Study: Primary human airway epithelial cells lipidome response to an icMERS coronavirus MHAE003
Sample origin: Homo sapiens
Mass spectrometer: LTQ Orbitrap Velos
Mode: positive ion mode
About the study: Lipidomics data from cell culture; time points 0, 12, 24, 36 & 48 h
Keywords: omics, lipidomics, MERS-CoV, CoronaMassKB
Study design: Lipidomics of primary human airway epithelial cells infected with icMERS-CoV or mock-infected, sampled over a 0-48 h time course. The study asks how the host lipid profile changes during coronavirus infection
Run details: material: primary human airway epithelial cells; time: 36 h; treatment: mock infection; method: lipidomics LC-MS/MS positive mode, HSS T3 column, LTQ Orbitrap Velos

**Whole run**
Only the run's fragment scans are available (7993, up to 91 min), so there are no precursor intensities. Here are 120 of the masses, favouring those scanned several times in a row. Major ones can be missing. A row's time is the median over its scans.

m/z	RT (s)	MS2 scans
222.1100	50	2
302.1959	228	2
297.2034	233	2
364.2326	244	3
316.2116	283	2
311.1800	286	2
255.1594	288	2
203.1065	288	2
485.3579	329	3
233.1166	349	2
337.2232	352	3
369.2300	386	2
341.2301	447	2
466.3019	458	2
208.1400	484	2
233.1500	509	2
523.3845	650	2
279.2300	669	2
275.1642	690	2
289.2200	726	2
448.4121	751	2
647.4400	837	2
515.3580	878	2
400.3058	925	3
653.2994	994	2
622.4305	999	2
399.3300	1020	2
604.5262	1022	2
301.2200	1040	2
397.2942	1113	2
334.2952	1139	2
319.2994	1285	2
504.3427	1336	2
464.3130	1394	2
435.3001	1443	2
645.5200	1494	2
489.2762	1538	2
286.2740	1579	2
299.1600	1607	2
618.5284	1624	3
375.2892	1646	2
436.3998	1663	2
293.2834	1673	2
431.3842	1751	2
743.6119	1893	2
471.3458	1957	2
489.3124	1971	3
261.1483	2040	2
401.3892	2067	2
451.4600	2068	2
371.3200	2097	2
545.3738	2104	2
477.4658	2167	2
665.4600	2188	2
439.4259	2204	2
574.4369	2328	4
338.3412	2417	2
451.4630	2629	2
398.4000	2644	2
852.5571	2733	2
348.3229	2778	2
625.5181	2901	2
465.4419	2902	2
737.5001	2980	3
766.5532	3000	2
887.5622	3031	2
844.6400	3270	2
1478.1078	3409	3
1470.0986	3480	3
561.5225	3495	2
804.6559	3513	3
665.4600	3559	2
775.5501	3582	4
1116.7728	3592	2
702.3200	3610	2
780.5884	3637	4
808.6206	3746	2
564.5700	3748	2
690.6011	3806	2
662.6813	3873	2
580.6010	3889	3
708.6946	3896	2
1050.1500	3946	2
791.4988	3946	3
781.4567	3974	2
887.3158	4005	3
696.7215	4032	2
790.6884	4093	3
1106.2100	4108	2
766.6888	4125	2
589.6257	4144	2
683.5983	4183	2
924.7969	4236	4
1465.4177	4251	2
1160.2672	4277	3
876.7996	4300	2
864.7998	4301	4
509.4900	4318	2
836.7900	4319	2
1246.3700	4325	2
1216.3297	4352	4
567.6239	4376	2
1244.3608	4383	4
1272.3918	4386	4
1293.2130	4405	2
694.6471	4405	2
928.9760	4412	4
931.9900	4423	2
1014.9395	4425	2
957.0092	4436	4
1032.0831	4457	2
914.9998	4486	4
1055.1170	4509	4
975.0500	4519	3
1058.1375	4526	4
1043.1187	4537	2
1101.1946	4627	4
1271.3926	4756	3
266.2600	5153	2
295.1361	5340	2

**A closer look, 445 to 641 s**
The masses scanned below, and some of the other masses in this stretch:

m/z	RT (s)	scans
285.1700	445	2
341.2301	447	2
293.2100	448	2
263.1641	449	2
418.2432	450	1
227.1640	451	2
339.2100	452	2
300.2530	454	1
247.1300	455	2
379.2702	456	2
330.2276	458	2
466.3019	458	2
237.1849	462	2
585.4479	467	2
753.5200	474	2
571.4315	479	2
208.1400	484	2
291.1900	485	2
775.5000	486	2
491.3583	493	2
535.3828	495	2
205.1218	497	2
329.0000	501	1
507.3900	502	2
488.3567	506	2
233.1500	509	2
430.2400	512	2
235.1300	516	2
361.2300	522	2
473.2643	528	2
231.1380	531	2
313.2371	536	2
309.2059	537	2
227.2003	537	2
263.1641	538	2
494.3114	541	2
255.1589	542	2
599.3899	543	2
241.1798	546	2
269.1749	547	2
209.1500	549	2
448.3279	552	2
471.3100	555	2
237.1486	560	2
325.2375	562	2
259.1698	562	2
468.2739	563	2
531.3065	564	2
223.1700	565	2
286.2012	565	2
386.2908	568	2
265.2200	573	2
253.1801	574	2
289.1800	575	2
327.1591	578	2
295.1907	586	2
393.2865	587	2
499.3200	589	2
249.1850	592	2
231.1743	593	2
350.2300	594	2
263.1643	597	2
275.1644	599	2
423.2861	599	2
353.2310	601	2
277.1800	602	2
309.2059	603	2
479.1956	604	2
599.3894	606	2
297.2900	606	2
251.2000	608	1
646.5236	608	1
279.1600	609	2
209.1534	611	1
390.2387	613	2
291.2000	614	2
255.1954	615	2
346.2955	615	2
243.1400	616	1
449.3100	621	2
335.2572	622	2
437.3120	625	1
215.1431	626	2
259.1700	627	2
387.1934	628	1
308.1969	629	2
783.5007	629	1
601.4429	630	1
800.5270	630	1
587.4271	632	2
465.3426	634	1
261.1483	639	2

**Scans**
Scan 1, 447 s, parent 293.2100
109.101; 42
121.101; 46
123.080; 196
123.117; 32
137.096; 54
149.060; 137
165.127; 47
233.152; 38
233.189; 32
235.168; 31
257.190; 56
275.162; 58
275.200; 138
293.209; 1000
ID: Ion formula C18H29O3+; adduct and structure open.
Annotated peaks: 293.209 precursor; 275.200 C18H27O2+ (H2O lost); 257.190 C18H25O+ (2 H2O lost); 235.168 C15H23O2+ (C3H6O lost); 233.189 C16H25O+ (C2H4O2 lost); 233.152 C15H21O2+ (C3H8O lost); 165.127 C11H17O+ (C7H12O2 lost); 149.060 C9H9O2+ (C9H20O lost); 137.096 C9H13O+ (C9H16O2 lost); 123.117 C9H15+ (C9H14O3 lost); 123.080 C8H11O+ (C10H18O2 lost); 121.101 C9H13+ (C9H16O3 lost); 109.101 C8H13+ (C10H16O3 lost)

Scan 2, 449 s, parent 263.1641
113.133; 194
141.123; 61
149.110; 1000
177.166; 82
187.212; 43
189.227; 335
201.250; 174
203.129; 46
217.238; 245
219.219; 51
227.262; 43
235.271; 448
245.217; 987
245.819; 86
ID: Ion formula C16H23O3+; adduct and structure open. This scan alone may not settle the call. Much of the strong signal is not assigned to this ion.

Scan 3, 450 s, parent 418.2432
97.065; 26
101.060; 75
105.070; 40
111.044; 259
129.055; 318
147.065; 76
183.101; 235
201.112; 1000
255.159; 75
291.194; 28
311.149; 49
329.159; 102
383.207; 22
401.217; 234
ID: Ion formula C20H36NO8+; adduct and structure open.
Annotated peaks: 401.217 C20H33O8+ (NH3 lost); 329.159 C16H25O7+ (C4H11NO lost); 255.159 C14H23O4+ (C6H13NO4 lost); 201.112 C10H17O4+; 183.101 C10H15O3+; 147.065 C6H11O4+; 129.055 C6H9O3+; 111.044 C6H7O2+; 105.070 C8H9+; 101.060 C5H9O2+

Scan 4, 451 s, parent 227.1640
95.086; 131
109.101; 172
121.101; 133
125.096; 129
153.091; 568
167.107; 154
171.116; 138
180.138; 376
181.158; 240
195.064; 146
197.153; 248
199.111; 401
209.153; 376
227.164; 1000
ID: Ion C13H23O3+, likely [M+H]+ of C13H22O3; structure open.
Annotated peaks: 227.164 precursor; 209.153 C13H21O2+ (H2O lost); 197.153 C12H21O2+ (CH2O lost); 181.158 C12H21O+ (CH2O2 lost); 167.107 C10H15O2+ (C3H8O lost); 153.091 C9H13O2+ (C4H10O lost); 125.096 C8H13O+ (C5H10O2 lost); 121.101 C9H13+ (C4H10O3 lost); 109.101 C8H13+ (C5H10O3 lost); 95.086 C7H11+ (C6H12O3 lost)

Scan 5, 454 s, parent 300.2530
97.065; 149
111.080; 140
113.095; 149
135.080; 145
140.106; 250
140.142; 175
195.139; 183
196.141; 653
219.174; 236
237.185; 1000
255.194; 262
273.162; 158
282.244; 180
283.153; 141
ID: Ion formula C17H34NO3+; adduct and structure open.
Annotated peaks: 282.244 C17H32NO2+ (H2O lost); 255.194 C15H27O3+ (C2H7N lost); 237.185 C15H25O2+; 219.174 C15H23O+; 140.142 C9H18N+ (C8H16O3 lost); 140.106 C8H14NO+ (C9H20O2 lost); 135.080 C9H11O+; 113.095 C7H13O+ (C10H21NO2 lost); 111.080 C7H11O+ (C10H23NO2 lost); 97.065 C6H9O+

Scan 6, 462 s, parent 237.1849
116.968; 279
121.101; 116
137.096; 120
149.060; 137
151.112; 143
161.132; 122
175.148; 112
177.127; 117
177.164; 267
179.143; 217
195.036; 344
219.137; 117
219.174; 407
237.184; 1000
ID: Ion C15H25O2+, likely [M+H]+ of C15H24O2; structure open.
Annotated peaks: 237.184 precursor; 219.174 C15H23O+ (H2O lost); 179.143 C12H19O+ (C3H6O lost); 177.164 C13H21+ (C2H4O2 lost); 177.127 C12H17O+ (C3H8O lost); 175.148 C13H19+ (C2H6O2 lost); 161.132 C12H17+ (C3H8O2 lost); 151.112 C10H15O+ (C5H10O lost); 137.096 C9H13O+ (C6H12O lost); 121.101 C9H13+ (C6H12O2 lost)
Structure candidates for C15H24O2 [M+H]+, most likely first: farnesoic acid, CC(C)=CCCC(C)=CCCC(C)=CC(=O)O (6%); something else (94%)

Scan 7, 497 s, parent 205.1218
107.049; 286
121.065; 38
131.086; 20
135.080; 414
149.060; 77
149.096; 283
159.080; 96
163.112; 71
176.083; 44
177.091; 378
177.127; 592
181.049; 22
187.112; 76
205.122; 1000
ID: Ion formula C13H17O2+; adduct and structure open.
Annotated peaks: 205.122 precursor; 187.112 C13H15O+ (H2O lost); 177.127 C12H17O+ (CO lost); 177.091 C11H13O2+ (C2H4 lost); 163.112 C11H15O+ (C2H2O lost); 159.080 C11H11O+ (C2H6O lost); 149.096 C10H13O+ (C3H4O lost); 149.060 C9H9O2+ (C4H8 lost); 135.080 C9H11O+ (C4H6O lost); 121.065 C8H9O+ (C5H8O lost); 107.049 C7H7O+ (C6H10O lost)

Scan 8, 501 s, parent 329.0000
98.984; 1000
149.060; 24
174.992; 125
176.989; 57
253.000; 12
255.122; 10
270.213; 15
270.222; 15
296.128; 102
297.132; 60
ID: Ion C10H14KN2O4S2+, likely [M+K]+ of C10H14N2O4S2; structure open. Likely class: Benzene and substituted derivatives.
Annotated peaks: 176.989 C6H6KN2S+ (C4H8O4S lost); 98.984 C2H4KO2+

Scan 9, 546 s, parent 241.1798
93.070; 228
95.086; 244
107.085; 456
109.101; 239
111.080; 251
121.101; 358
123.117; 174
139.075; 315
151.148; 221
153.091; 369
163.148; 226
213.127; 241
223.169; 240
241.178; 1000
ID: Ion formula C14H25O3+; adduct and structure open.
Annotated peaks: 241.178 precursor; 223.169 C14H23O2+ (H2O lost); 163.148 C12H19+ (C2H6O3 lost); 153.091 C9H13O2+ (C5H12O lost); 151.148 C11H19+ (C3H6O3 lost); 139.075 C8H11O2+ (C6H14O lost); 123.117 C9H15+ (C5H10O3 lost); 121.101 C9H13+ (C5H12O3 lost); 111.080 C7H11O+ (C7H14O2 lost); 109.101 C8H13+ (C6H12O3 lost); 107.085 C8H11+ (C6H14O3 lost); 95.086 C7H11+ (C7H14O3 lost); 93.070 C7H9+ (C7H16O3 lost)

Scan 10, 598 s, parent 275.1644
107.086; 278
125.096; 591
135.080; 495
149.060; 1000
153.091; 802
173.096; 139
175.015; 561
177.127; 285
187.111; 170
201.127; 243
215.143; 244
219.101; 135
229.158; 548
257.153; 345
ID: Ion formula C17H23O3+; adduct and structure open.
Annotated peaks: 257.153 C17H21O2+ (H2O lost); 229.158 C16H21O+ (CH2O2 lost); 219.101 C13H15O3+ (C4H8 lost); 215.143 C15H19O+ (C2H4O2 lost); 201.127 C14H17O+ (C3H6O2 lost); 187.111 C13H15O+ (C4H8O2 lost); 177.127 C12H17O+ (C5H6O2 lost); 173.096 C12H13O+ (C5H10O2 lost); 153.091 C9H13O2+ (C8H10O lost); 149.060 C9H9O2+ (C8H14O lost); 135.080 C9H11O+ (C8H12O2 lost); 125.096 C8H13O+ (C9H10O2 lost); 107.086 C8H11+ (C9H12O3 lost)

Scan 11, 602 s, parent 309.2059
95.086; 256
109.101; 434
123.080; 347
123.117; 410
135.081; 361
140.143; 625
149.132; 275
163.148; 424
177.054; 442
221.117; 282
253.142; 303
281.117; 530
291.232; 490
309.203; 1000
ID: Ion formula probably C18H29O4+. This scan alone may not settle the call.
Annotated peaks: 309.203 precursor; 253.142 C14H21O4+ (C4H8 lost); 221.117 C13H17O3+ (C5H12O lost); 163.148 C12H19+ (C6H10O4 lost); 149.132 C11H17+ (C7H12O4 lost); 135.081 C9H11O+ (C9H18O3 lost); 123.117 C9H15+ (C9H14O4 lost); 123.080 C8H11O+ (C10H18O3 lost); 109.101 C8H13+; 95.086 C7H11+

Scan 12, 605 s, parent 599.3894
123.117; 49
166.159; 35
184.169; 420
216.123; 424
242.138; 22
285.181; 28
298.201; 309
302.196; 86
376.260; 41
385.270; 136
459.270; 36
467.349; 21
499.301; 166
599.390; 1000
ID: Small ions: 166.159 C11H20N+, 123.117 C9H15+. Formula: undetermined. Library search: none.

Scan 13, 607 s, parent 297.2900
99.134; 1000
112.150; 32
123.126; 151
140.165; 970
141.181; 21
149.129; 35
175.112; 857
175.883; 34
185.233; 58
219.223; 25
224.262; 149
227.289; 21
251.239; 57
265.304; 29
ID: Ion formula probably C18H37N2O+. This scan alone may not settle the call. Much of the strong signal is not assigned to this ion.

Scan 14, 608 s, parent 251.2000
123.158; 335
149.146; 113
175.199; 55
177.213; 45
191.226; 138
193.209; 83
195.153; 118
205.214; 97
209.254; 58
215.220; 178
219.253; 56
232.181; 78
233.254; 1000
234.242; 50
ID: Ion formula C16H27O2+; adduct and structure open. This scan alone may not settle the call. Much of the strong signal is not assigned to this ion.

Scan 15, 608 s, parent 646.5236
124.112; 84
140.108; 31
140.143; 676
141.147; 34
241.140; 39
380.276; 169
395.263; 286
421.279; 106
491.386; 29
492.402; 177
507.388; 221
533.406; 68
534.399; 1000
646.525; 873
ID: Tentative formulas, best first: C36H72NO8+ 0.81. Top candidate: [M+H]+ of C36H71NO8. If C36H72NO8+: peaks explained: 534.399 C28H56NO8+, 533.406 C29H57O8+, 507.388 C27H55O8+, 421.279 C21H41O8+, 395.263 C19H39O8+, 140.143 C9H18N+, 124.112 C8H14N+. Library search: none.

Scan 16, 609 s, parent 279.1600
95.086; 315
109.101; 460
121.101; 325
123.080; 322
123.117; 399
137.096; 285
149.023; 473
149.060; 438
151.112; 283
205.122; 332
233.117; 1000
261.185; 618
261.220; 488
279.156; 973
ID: Ion formula probably C16H23O4+. This scan alone may not settle the call.
Annotated peaks: 279.156 precursor; 233.117 C14H17O3+ (C2H6O lost); 205.122 C13H17O2+ (C3H6O2 lost); 151.112 C10H15O+ (C6H8O3 lost); 149.060 C9H9O2+ (C7H14O2 lost); 149.023 C8H5O3+ (C8H18O lost); 137.096 C9H13O+ (C7H10O3 lost); 123.117 C9H15+ (C7H8O4 lost); 123.080 C8H11O+ (C8H12O3 lost); 121.101 C9H13+ (C7H10O4 lost); 109.101 C8H13+ (C8H10O4 lost); 95.086 C7H11+ (C9H12O4 lost)

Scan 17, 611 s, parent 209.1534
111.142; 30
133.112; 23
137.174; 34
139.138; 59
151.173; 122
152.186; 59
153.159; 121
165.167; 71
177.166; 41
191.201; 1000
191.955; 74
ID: Ion formula probably C13H21O2+. Much of the strong signal is not assigned to this ion.

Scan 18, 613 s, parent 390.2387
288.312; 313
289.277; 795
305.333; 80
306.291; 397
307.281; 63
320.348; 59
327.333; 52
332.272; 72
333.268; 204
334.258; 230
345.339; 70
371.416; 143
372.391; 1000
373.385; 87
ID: Ion formula C21H32N3O4+; adduct and structure open. This scan alone may not settle the call. Much of the strong signal is not assigned to this ion.

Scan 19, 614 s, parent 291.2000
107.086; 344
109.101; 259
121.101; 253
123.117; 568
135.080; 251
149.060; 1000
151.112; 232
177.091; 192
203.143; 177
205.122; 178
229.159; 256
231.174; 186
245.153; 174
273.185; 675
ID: Formula: undetermined. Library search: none.

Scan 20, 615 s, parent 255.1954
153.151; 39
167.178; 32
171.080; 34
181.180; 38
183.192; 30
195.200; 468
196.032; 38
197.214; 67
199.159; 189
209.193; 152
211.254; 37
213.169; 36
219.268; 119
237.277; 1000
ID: Ion formula C15H27O3+; adduct and structure open. This scan alone may not settle the call. Much of the strong signal is not assigned to this ion.

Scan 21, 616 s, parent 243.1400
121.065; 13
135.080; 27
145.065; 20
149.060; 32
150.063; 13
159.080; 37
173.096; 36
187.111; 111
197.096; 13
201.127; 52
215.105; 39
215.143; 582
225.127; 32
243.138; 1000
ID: Ion C16H19O2+, likely [M+H]+ of C16H18O2; structure open.
Annotated peaks: 243.138 precursor; 225.127 C16H17O+ (H2O lost); 215.143 C15H19O+ (CO lost); 215.105 C14H15O2+ (C2H4 lost); 201.127 C14H17O+ (C2H2O lost); 187.111 C13H15O+ (C3H4O lost); 173.096 C12H13O+ (C4H6O lost); 159.080 C11H11O+ (C5H8O lost); 149.060 C9H9O2+ (C7H10 lost); 135.080 C9H11O+ (C7H8O lost)

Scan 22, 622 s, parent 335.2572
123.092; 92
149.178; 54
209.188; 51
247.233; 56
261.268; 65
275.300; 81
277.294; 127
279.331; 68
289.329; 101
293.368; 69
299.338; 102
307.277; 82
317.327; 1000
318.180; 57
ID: Ion formula C21H35O3+; adduct and structure open. This scan alone may not settle the call. Much of the strong signal is not assigned to this ion.

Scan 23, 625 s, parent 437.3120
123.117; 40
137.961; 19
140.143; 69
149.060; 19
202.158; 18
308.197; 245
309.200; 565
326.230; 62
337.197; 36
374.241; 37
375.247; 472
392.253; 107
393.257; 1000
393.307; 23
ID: Precursor loses C2H7N to 392.253. Small ions: 140.143 C9H18N+. Formula: undetermined. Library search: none.

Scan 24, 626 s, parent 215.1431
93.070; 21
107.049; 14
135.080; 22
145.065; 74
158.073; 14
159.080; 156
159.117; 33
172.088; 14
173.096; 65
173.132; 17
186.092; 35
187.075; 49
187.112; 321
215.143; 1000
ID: Ion formula C15H19O+; adduct and structure open.
Annotated peaks: 215.143 precursor; 187.112 C13H15O+ (C2H4 lost); 173.132 C13H17+ (C2H2O lost); 173.096 C12H13O+ (C3H6 lost); 159.117 C12H15+ (C3H4O lost); 159.080 C11H11O+ (C4H8 lost); 145.065 C10H9O+ (C5H10 lost); 135.080 C9H11O+ (C6H8 lost); 107.049 C7H7O+ (C8H12 lost); 93.070 C7H9+ (C8H10O lost)

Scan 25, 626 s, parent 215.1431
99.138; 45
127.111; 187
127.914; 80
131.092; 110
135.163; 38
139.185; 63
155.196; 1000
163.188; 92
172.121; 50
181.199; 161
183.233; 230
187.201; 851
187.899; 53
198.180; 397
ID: Ion formula C15H19O+; adduct and structure open. This scan alone may not settle the call. Much of the strong signal is not assigned to this ion.

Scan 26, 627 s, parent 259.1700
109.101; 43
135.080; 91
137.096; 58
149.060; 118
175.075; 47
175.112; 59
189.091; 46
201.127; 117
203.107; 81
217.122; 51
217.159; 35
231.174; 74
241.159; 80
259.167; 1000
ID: Precursor loses H2O to 241.159, C2H2O to 217.159, C4H8 to 203.107. Tentative formulas, best first: C17H23O2+ 0.83. If C17H23O2+: assigned product ions: 241.159 C17H21O+, 231.174 C16H23O+, 217.159 C15H21O+, 217.122 C14H17O2+, 203.107 C13H15O2+, 201.127 C14H17O+, 189.091 C12H13O2+, 175.112 C12H15O+, 175.075 C11H11O2+, 149.060 C9H9O2+, 137.096 C9H13O+, 135.080 C9H11O+, 109.101 C8H13+. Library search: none. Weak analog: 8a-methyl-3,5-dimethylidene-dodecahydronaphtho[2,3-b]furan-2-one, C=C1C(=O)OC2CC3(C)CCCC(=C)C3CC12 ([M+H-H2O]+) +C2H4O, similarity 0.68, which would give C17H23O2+.

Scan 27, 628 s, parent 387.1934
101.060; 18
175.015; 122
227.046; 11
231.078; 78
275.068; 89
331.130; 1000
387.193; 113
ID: Precursor loses C4H8 to 331.130. Tentative formulas, best first: C19H32O6P+ 0.13. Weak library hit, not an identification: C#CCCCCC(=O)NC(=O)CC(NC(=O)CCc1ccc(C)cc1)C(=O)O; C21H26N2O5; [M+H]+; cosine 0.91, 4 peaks.

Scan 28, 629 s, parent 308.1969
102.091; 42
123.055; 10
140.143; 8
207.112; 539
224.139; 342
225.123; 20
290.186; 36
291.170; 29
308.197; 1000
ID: Ion formula probably C16H26N3O3+.
Annotated peaks: 308.197 precursor; 291.170 C16H23N2O3+ (NH3 lost); 290.186 C16H24N3O2+ (H2O lost); 224.139 C11H18N3O2+ (C5H8O lost); 207.112 C11H15N2O2+ (C5H11NO lost); 102.091 C5H12NO+

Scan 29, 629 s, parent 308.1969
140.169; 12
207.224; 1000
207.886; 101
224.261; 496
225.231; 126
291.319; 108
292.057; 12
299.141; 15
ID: Ion formula probably C16H26N3O3+. This scan alone may not settle the call. Much of the strong signal is not assigned to this ion.

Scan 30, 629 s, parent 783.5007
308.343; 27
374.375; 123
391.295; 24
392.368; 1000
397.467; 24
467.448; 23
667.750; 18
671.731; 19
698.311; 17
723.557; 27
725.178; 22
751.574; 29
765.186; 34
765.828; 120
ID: Ion formula probably C42H67N6O8+. This ion alone may not settle the call.
Annotated peaks: 374.375 C21H48N3O2+

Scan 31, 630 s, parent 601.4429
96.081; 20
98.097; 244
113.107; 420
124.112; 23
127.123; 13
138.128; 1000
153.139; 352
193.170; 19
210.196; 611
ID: Small ions: 153.139 C9H17N2+, 138.128 C9H16N+, 113.107 C6H13N2+, 98.097 C6H12N+. Formula: undetermined. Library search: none.

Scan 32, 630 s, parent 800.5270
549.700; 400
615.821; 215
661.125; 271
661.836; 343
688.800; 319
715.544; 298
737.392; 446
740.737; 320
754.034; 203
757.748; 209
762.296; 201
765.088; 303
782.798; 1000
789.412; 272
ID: Ion formula probably C42H70N7O8+. This ion alone may not settle the call. Much of the strong signal is not assigned to this ion.

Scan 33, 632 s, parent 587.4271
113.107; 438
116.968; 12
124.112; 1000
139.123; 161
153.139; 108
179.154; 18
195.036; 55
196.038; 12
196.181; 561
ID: Small ions: 153.139 C9H17N2+, 139.123 C8H15N2+, 124.112 C8H14N+, 113.107 C6H13N2+. Tentative formulas, best first: C31H59N2O8+ 0.09. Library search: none.

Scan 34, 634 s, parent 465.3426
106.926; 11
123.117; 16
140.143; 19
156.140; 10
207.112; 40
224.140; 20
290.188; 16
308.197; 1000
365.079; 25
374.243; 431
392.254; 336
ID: Tentative formulas, best first: C25H45N4O4+ 0.09. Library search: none.

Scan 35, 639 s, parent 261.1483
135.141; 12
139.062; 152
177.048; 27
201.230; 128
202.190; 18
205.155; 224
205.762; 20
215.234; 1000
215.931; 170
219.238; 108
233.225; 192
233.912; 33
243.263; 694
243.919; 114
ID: Ion formula C16H21O3+; adduct and structure open. This scan alone may not settle the call. Much of the strong signal is not assigned to this ion.

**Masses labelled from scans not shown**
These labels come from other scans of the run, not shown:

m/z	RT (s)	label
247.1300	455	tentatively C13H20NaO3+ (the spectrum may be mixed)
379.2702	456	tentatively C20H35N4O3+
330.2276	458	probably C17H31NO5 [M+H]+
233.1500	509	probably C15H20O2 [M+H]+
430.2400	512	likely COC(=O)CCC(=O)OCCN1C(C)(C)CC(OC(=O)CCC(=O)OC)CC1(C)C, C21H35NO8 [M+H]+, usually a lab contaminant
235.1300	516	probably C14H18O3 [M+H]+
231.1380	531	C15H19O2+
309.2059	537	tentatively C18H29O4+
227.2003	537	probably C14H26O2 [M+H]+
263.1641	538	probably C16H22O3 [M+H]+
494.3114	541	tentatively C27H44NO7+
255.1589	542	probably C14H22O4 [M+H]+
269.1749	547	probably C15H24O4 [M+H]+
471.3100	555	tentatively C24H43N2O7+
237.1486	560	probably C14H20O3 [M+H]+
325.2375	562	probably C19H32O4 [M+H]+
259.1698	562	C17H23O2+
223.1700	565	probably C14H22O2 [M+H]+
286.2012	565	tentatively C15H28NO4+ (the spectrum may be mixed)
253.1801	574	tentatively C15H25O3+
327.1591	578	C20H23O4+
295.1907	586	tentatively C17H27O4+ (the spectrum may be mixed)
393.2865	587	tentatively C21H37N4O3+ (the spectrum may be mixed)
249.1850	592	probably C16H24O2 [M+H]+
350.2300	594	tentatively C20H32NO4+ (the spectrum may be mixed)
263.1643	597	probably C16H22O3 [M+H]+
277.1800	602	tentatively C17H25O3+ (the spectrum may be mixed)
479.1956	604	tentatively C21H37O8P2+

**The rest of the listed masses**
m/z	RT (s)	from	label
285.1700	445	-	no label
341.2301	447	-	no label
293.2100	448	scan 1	C18H29O3+
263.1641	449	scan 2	probably C16H23O3+ (the spectrum may be mixed)
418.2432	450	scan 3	C20H36NO8+
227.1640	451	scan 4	probably C13H22O3 [M+H]+
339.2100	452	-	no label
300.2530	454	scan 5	C17H34NO3+
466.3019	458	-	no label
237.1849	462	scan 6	probably C15H24O2 [M+H]+
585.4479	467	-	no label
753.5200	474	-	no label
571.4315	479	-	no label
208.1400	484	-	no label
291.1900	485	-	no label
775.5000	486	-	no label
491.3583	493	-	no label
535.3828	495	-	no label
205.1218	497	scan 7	C13H17O2+
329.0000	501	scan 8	probably C10H14N2O4S2 [M+K]+
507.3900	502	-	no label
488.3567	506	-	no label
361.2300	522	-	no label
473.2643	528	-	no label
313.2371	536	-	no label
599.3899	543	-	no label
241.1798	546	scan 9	C14H25O3+
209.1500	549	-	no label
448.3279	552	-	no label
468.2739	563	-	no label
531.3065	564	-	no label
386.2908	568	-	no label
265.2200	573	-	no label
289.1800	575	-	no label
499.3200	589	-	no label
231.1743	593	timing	probably [M+H-H2O]+ of the molecule that gives 249.1850 (C16H24O2)
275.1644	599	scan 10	C17H23O3+
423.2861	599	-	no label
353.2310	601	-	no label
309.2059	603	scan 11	tentatively C18H29O4+
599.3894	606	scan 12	no label
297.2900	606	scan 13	tentatively C18H37N2O+ (the spectrum may be mixed)
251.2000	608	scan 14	probably C16H27O2+ (the spectrum may be mixed)
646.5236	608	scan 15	no label
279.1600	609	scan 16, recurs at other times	tentatively C16H23O4+ (perhaps background, or a peak's tail)
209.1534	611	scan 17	tentatively C13H21O2+ (the spectrum may be mixed)
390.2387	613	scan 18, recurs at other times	probably C21H32N3O4+ (the spectrum may be mixed) (perhaps background, or a peak's tail)
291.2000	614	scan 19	no label
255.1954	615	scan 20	probably C15H27O3+ (the spectrum may be mixed)
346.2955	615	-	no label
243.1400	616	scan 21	probably C16H18O2 [M+H]+
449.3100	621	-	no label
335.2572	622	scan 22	probably C21H35O3+ (the spectrum may be mixed)
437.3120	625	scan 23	no label
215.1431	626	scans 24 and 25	C15H19O+
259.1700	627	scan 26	no label
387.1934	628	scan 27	no label
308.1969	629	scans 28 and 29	tentatively C16H26N3O3+
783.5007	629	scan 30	tentatively C42H67N6O8+
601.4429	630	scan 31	no label
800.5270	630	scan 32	tentatively C42H70N7O8+ (the spectrum may be mixed)
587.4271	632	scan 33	no label
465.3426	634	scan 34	no label
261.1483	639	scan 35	probably C16H21O3+ (the spectrum may be mixed)

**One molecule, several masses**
- At 592 s, 2 masses probably come from one molecule, C16H24O2: 249.1850 [M+H]+ and 231.1743 [M+H-H2O]+.